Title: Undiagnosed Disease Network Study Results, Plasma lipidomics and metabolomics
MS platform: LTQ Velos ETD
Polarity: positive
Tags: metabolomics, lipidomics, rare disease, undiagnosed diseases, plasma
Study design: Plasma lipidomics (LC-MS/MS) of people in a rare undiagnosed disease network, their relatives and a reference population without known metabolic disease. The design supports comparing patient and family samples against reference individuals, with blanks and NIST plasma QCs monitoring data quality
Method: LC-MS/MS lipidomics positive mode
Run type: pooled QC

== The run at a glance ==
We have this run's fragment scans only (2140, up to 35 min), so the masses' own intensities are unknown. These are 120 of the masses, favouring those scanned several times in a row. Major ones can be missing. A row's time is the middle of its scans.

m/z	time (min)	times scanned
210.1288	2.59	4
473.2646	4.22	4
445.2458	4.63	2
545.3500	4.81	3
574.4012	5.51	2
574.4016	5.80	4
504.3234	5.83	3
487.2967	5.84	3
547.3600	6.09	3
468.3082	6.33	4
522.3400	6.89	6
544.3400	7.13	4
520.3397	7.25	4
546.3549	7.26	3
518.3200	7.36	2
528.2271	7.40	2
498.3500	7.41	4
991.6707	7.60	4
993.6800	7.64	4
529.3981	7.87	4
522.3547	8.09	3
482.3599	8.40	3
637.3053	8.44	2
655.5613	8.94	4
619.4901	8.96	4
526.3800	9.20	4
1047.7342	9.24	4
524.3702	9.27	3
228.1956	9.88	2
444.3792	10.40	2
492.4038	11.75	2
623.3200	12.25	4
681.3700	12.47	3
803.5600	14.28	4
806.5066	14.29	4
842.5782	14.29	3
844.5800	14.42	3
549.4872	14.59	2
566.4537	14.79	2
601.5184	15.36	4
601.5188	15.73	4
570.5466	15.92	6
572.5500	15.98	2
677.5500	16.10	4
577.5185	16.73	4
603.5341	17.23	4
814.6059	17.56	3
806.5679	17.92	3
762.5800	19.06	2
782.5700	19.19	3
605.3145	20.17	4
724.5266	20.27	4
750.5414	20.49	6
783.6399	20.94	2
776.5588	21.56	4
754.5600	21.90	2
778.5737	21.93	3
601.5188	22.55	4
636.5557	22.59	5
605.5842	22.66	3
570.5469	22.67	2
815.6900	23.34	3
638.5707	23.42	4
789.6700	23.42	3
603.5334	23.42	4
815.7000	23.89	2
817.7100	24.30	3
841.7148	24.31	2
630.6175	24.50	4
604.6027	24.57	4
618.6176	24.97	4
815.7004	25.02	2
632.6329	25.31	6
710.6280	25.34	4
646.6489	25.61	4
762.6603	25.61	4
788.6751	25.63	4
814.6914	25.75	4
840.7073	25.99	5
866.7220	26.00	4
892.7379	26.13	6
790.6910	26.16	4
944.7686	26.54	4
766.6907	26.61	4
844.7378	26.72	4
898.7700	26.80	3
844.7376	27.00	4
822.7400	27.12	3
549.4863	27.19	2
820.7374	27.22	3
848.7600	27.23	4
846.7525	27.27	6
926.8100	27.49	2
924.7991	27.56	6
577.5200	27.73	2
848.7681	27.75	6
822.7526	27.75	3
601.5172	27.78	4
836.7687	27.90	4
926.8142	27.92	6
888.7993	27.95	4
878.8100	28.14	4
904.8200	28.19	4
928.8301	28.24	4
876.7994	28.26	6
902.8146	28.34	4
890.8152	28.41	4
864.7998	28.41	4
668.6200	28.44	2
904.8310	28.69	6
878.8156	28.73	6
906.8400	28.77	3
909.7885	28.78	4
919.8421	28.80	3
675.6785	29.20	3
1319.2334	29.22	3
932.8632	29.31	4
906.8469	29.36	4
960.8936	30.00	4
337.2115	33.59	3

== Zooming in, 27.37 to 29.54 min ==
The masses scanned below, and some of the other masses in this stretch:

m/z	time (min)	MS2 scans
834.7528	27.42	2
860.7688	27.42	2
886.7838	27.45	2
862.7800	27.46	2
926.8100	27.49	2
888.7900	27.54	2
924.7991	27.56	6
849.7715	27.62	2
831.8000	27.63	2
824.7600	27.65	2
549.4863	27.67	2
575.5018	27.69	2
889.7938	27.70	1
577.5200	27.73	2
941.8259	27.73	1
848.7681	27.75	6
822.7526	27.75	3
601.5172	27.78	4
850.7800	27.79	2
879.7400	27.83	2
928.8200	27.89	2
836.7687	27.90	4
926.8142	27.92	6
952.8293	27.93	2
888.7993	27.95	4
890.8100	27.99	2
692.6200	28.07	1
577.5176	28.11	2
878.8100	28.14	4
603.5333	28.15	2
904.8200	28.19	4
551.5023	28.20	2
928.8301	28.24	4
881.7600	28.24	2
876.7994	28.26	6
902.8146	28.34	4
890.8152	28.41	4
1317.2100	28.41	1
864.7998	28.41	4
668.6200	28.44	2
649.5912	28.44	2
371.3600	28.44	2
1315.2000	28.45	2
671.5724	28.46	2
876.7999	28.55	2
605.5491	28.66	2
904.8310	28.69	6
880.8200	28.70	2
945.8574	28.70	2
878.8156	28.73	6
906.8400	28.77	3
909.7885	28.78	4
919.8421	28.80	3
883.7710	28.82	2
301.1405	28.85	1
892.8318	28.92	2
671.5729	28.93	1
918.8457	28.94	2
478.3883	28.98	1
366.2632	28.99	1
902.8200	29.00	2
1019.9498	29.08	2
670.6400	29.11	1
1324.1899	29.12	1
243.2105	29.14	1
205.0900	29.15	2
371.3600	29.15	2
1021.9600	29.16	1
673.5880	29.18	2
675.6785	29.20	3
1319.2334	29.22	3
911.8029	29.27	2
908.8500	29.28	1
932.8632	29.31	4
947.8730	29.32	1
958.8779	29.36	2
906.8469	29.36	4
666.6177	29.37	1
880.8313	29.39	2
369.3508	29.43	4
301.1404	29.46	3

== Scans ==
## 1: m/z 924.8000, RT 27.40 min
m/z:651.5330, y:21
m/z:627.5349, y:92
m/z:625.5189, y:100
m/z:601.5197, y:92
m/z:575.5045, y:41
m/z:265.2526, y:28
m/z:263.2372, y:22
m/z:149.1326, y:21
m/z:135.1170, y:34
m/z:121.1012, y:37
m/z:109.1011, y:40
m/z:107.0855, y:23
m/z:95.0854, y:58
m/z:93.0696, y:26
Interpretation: [M+NH4]+ of TG 56:6, C59H102O6 (rule-based lipid annotation).
Peak formulas, by exact mass:
93.0696 C7H9+
95.0854 C7H11+
107.0855 C8H11+
109.1011 C8H13+
121.1012 C9H13+
135.1170 C10H15+
149.1326 C11H17+
263.2372 C18H31O+
265.2526 C18H33O+
575.5045 C37H67O4+
601.5197 C39H69O4+
625.5189 C41H69O4+
627.5349 C41H71O4+
651.5330 C43H71O4+

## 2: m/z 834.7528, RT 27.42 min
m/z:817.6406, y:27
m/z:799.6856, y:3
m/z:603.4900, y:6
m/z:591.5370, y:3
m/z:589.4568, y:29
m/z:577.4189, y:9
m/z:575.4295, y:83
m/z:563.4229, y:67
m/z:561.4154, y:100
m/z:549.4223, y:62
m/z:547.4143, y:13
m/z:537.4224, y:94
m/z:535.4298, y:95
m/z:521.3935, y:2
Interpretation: Ion formula probably C52H100NO6+. Some main peaks are unassigned, so the spectrum may be mixed.

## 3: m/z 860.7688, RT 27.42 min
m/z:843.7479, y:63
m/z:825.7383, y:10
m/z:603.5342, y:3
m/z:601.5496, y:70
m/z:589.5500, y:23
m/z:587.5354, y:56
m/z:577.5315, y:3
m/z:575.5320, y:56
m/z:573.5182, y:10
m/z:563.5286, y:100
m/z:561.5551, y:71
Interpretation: Ion formula probably C54H102NO6+.

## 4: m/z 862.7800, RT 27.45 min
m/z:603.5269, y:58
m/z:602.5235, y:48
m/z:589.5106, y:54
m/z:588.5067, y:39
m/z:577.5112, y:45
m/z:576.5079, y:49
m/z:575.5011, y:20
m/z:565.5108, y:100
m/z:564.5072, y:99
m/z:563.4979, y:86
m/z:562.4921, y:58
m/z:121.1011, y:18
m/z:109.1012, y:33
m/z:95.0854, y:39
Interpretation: Ion formula probably C54H102NO6+. What was isolated is the M+2 isotope of that ion.

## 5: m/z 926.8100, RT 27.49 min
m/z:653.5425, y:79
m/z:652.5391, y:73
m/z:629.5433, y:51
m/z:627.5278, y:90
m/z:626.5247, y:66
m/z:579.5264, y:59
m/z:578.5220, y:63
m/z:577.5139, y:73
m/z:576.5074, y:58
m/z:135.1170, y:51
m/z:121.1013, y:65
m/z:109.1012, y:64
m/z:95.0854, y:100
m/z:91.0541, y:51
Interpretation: Ion formula C59H106NO6+; adduct and structure open. Likely class: Glycerolipids. What was isolated is the M+2 isotope of that ion.

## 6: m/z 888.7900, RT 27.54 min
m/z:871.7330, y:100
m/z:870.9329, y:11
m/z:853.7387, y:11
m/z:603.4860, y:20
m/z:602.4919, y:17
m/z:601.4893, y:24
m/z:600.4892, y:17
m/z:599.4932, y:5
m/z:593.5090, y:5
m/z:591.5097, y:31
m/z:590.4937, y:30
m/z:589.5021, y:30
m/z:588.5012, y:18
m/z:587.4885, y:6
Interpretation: Ion formula C56H104NO6+; adduct and structure open. What was isolated is the M+2 isotope of that ion.

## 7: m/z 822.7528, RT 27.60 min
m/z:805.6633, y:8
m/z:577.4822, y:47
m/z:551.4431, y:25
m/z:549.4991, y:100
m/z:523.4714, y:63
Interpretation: Ion formula probably C51H100NO6+.

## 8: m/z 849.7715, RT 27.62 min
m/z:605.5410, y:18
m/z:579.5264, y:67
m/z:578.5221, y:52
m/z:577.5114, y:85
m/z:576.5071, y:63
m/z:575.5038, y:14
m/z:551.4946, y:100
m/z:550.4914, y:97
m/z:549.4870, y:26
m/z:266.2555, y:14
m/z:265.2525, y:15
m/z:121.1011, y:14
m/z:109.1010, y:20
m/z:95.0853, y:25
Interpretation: Ion formula probably C53H102NO6+. What was isolated is the M+1 isotope of that ion.

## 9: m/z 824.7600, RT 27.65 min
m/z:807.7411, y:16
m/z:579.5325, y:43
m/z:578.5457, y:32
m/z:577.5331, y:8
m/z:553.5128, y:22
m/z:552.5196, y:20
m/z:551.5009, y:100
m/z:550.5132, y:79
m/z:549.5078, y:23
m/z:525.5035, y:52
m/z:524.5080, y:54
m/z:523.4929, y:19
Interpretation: Ion formula C51H100NO6+; adduct and structure open. What was isolated is the M+2 isotope of that ion.

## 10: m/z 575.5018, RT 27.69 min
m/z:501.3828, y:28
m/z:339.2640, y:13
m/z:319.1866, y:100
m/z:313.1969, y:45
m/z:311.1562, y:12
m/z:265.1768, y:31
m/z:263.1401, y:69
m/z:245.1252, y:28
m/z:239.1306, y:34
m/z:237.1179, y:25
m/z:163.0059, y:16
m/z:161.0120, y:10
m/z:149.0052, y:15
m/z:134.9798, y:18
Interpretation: Ion formula C37H67O4+; adduct and structure open. This scan alone may not settle the call. Some main peaks are unassigned, so the spectrum may be mixed.

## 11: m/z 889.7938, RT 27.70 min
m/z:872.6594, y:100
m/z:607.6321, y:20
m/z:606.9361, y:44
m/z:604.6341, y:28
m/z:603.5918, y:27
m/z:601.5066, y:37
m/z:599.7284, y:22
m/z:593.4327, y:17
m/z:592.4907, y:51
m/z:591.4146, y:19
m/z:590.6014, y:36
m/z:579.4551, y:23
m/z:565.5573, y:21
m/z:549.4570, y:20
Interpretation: Ion formula probably C55H105N2O6+. Another ion of the same compound would help confirm this.

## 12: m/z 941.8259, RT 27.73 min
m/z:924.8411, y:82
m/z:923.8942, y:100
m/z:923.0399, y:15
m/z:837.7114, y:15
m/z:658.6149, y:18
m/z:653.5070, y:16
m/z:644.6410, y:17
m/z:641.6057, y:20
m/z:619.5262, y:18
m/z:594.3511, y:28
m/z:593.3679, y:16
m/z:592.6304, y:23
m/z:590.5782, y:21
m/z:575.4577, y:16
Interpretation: Ion formula C59H109N2O6+; adduct and structure open. Another ion of the same compound would help confirm this.

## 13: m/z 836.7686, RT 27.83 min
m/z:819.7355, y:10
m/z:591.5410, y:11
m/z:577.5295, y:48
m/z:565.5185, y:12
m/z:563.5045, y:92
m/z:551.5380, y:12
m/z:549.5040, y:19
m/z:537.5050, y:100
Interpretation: Ion formula probably C52H102NO6+.

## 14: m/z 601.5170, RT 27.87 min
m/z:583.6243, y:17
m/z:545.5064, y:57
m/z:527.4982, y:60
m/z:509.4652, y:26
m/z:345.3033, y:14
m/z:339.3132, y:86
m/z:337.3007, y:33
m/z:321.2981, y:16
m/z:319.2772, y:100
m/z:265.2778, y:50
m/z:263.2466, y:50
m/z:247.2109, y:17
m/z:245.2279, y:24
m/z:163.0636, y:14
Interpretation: Ion formula probably C39H69O4+. This scan alone may not settle the call. Some main peaks are unassigned, so the spectrum may be mixed.

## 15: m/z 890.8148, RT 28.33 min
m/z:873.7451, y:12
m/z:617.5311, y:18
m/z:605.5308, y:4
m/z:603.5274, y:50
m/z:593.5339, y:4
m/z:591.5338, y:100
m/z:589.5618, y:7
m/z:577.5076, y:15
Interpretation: C56H108NO6+; most likely C56H104O6 as [M+NH4]+. No structure assigned. Likely class: Glycerolipids.
Peak formulas, by exact mass:
577.5076 C36H67NO4+•
591.5338 C38H71O4+

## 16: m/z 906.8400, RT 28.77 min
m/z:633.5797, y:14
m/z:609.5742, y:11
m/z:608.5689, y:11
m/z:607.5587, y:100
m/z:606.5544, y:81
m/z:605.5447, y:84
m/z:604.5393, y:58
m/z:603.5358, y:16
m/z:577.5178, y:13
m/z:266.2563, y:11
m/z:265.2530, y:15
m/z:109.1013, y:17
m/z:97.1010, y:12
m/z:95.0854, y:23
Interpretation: Ion formula probably C57H110NO6+. What was isolated is the M+2 isotope of that ion.

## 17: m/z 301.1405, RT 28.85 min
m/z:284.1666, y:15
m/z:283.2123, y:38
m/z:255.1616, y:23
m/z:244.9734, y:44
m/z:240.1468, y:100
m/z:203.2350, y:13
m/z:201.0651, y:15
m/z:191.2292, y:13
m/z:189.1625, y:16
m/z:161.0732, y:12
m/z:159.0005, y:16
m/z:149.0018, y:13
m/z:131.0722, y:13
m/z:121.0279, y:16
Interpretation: Ion formula probably C16H22NaO4+. This scan alone may not settle the call.

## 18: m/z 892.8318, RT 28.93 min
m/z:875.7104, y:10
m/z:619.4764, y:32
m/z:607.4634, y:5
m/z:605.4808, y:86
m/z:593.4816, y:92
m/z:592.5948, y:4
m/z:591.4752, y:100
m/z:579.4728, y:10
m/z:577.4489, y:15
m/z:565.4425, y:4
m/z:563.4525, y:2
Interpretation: Ion formula probably C56H110NO6+. This scan alone may not settle the call. Some main peaks are unassigned, so the spectrum may be mixed.

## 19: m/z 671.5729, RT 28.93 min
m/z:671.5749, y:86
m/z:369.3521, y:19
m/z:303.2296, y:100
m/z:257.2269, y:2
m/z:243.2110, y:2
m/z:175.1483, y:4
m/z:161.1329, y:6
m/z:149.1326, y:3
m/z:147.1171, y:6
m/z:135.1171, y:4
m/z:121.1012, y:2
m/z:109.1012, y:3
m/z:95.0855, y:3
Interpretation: Tentatively the lipid CE 18:2 (C45H76O2, [M+Na]+).
Peak formulas, by exact mass:
147.1171 C11H15+
161.1329 C12H17+
303.2296 C18H32NaO2+
369.3521 C27H45+
671.5749 C45H76NaO2+ precursor

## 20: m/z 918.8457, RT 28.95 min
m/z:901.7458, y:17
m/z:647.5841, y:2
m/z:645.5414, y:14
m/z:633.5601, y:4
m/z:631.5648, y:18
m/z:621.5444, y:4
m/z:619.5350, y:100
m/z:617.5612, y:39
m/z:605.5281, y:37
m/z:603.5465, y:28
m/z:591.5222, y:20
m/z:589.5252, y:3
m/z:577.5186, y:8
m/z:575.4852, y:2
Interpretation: Ion formula C58H112NO6+; adduct and structure open.

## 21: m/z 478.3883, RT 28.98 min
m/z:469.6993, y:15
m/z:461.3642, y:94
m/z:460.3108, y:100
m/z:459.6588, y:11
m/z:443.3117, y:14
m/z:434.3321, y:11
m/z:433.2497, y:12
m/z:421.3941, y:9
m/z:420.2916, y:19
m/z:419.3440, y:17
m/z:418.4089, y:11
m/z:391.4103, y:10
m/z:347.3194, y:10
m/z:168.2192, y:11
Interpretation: Ion formula probably C29H52NO4+. Some main peaks are unassigned, so the spectrum may be mixed.

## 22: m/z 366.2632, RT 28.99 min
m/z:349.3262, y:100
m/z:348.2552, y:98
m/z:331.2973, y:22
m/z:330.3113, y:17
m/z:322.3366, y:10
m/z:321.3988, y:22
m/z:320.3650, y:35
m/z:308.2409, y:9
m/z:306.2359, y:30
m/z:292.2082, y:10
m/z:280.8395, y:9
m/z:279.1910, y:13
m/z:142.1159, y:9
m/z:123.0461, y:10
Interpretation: Ion formula probably C21H36NO4+. Some main peaks are unassigned, so the spectrum may be mixed.

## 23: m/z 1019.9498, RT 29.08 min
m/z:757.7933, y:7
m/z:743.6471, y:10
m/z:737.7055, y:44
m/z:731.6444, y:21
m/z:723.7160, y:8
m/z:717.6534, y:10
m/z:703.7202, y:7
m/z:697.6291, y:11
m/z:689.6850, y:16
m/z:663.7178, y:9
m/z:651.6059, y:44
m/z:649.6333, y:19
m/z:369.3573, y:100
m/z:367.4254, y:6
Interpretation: Ion formula probably C72H123O2+. This scan alone may not settle the call. Some main peaks are unassigned, so the spectrum may be mixed.

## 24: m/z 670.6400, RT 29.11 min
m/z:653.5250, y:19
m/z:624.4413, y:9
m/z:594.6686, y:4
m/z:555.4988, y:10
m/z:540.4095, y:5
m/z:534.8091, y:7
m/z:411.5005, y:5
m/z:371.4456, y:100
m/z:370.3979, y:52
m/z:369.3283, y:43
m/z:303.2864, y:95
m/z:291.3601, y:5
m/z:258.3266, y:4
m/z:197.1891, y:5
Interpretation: Ion formula probably C45H82NO2+. What was isolated is the M+2 isotope of that ion.

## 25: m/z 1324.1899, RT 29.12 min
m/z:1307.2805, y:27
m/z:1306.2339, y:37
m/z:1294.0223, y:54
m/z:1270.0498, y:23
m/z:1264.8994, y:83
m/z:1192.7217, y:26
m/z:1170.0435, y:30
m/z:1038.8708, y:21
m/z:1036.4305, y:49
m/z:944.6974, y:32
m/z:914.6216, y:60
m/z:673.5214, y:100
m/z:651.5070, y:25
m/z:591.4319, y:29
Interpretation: Ion formula C90H156NaO4+; adduct and structure open. Another ion of the same compound would help confirm this.

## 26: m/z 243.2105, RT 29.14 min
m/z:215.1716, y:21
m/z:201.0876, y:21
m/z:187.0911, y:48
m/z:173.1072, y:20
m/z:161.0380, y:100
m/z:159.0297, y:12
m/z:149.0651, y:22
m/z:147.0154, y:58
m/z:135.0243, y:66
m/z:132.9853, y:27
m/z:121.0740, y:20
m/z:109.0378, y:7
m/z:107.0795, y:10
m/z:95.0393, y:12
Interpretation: Ion formula C18H27+; adduct and structure open. This scan alone may not settle the call. Some main peaks are unassigned, so the spectrum may be mixed.

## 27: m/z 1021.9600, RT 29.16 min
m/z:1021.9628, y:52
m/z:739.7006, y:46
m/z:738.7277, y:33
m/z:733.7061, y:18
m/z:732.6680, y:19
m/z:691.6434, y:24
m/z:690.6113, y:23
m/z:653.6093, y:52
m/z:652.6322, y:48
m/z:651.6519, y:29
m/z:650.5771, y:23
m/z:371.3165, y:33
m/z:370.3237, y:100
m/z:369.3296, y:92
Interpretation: Ion formula probably C72H123O2+. What was isolated is the M+2 isotope of that ion.

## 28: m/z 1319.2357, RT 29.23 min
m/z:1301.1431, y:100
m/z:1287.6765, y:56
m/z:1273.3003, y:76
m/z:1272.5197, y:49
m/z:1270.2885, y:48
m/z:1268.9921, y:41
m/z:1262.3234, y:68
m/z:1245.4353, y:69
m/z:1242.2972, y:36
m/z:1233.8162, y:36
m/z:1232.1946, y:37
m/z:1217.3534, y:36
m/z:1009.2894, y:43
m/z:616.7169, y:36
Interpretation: Ion formula C90H160NO4+; adduct and structure open. Another ion of the same compound would help confirm this. Some main peaks are unassigned, so the spectrum may be mixed.

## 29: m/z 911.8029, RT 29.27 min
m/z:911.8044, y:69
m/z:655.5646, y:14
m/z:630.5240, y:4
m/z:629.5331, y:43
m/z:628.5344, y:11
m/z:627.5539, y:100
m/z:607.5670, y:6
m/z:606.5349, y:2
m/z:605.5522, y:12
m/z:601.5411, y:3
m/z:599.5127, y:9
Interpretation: C57H108NaO6+; most likely C57H108O6 as [M+Na]+. No structure assigned. Likely class: Glycerolipids. This scan alone may not settle the call.
Peak formulas, by exact mass:
605.5522 C39H73O4+
607.5670 C39H75O4+
627.5539 C38H75O6+
655.5646 C41H76NaO4+
911.8044 C57H108NaO6+ precursor

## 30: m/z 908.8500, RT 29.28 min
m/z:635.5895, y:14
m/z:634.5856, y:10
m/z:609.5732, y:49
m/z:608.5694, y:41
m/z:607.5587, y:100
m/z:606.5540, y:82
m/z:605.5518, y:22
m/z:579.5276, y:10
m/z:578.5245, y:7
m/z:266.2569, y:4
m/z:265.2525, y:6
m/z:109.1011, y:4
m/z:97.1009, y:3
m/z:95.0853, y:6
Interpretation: Ion formula probably C57H112NO6+. What was isolated is the M+2 isotope of that ion.

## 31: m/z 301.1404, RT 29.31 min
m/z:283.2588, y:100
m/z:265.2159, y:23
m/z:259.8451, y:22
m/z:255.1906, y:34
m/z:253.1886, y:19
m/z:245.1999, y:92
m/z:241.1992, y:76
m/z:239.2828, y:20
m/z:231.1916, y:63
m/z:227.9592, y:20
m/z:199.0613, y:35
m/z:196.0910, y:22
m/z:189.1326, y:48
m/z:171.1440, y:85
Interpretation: Ion formula probably C16H22NaO4+. This scan alone may not settle the call.

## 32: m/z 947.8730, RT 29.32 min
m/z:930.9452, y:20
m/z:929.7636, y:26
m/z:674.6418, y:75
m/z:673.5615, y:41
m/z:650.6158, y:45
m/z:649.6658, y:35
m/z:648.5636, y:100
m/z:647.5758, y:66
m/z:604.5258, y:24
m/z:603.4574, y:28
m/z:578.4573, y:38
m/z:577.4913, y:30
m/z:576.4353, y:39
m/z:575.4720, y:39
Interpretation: Ion formula probably C59H115N2O6+. This scan alone may not settle the call.

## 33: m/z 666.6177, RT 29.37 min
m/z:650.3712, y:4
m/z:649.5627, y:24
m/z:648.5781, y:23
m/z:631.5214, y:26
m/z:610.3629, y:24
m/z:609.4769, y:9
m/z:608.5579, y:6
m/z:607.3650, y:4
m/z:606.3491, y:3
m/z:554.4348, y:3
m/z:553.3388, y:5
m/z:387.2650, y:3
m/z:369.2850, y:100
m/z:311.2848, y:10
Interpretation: Ion formula probably C45H80NO2+. This scan alone may not settle the call. Some main peaks are unassigned, so the spectrum may be mixed.

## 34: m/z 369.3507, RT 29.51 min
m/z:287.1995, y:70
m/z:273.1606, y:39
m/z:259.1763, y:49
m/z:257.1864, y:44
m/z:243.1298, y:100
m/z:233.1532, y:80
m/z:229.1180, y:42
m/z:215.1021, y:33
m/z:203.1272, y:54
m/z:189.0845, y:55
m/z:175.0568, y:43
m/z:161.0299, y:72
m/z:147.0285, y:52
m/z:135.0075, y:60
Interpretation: Ion formula C27H45+; adduct and structure open. This scan alone may not settle the call. Some main peaks are unassigned, so the spectrum may be mixed.

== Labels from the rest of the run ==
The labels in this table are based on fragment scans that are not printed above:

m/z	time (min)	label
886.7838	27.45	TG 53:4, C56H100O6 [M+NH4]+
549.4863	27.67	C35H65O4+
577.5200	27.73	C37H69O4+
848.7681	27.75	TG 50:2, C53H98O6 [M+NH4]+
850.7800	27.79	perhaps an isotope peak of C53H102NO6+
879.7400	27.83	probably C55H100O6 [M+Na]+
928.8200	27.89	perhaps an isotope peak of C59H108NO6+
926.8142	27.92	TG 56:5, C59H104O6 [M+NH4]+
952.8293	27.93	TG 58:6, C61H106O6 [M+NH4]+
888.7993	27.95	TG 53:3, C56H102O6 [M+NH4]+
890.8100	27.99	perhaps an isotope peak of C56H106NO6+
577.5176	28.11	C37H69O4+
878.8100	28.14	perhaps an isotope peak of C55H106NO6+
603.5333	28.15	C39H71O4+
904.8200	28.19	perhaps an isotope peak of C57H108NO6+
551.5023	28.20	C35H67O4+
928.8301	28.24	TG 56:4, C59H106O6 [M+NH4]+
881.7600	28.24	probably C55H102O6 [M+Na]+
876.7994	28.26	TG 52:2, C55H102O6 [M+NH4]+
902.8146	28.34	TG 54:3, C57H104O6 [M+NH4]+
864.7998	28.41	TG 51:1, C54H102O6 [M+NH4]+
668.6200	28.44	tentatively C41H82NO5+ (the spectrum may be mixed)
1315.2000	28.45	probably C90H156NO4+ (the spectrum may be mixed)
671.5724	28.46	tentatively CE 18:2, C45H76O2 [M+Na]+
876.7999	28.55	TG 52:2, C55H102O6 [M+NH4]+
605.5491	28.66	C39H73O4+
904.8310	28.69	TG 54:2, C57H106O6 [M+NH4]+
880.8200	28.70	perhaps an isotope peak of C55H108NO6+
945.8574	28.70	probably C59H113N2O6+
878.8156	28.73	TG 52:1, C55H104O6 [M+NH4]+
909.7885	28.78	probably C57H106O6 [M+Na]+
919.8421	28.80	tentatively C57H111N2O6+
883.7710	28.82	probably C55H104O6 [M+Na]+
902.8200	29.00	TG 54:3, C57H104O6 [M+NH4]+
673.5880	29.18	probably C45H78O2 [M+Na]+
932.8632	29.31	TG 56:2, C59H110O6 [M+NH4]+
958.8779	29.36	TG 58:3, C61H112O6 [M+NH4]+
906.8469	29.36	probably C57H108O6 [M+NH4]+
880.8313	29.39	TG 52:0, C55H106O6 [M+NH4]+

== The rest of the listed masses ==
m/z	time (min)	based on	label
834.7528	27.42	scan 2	tentatively C52H100NO6+ (the spectrum may be mixed)
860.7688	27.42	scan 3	tentatively C54H102NO6+
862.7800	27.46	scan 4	perhaps an isotope peak of C54H102NO6+
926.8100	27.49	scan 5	perhaps an isotope peak of C59H106NO6+
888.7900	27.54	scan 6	perhaps an isotope peak of C56H104NO6+
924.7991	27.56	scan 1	TG 56:6, C59H102O6 [M+NH4]+
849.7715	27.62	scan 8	perhaps an isotope peak of C53H102NO6+
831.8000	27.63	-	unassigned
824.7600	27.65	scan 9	perhaps an isotope peak of C51H100NO6+
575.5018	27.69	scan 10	probably C37H67O4+ (the spectrum may be mixed)
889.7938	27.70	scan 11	tentatively C55H105N2O6+
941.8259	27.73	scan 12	probably C59H109N2O6+
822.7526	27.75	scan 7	tentatively C51H100NO6+
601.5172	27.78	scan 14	tentatively C39H69O4+ (the spectrum may be mixed)
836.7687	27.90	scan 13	tentatively C52H102NO6+
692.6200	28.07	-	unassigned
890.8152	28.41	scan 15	probably C56H104O6 [M+NH4]+
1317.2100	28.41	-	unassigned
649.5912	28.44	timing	probably [M+H]+ of the molecule that gives 671.5724 (tentatively CE 18:2)
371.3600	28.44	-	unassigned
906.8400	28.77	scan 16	perhaps an isotope peak of C57H110NO6+
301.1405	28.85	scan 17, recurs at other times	tentatively C16H22NaO4+ (perhaps background, or a peak's tail)
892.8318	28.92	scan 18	tentatively C56H110NO6+ (the spectrum may be mixed)
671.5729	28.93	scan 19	tentatively CE 18:2, C45H76O2 [M+Na]+
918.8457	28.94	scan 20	probably C58H112NO6+
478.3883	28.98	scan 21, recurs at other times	tentatively C29H52NO4+ (the spectrum may be mixed) (perhaps background, or a peak's tail)
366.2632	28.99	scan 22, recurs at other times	tentatively C21H36NO4+ (the spectrum may be mixed) (perhaps background, or a peak's tail)
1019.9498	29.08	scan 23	tentatively C72H123O2+ (the spectrum may be mixed)
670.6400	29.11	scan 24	perhaps an isotope peak of C45H82NO2+
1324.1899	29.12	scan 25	probably C90H156NaO4+
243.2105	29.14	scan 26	probably C18H27+ (the spectrum may be mixed)
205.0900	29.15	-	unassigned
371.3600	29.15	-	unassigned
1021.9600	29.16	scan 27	perhaps an isotope peak of C72H123O2+
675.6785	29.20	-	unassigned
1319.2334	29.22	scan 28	probably C90H160NO4+ (the spectrum may be mixed)
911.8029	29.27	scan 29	probably C57H108O6 [M+Na]+
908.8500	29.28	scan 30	perhaps an isotope peak of C57H112NO6+
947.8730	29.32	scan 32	tentatively C59H115N2O6+
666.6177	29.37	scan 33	tentatively C45H80NO2+ (the spectrum may be mixed)
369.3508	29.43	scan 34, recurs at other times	probably C27H45+ (the spectrum may be mixed) (perhaps background, or a peak's tail)
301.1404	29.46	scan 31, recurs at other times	tentatively C16H22NaO4+ (perhaps background, or a peak's tail)

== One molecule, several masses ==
- At 28.46 min, 2 masses probably come from one molecule, tentatively CE 18:2 (C45H76O2): 671.5724 [M+Na]+ and 649.5912 [M+H]+.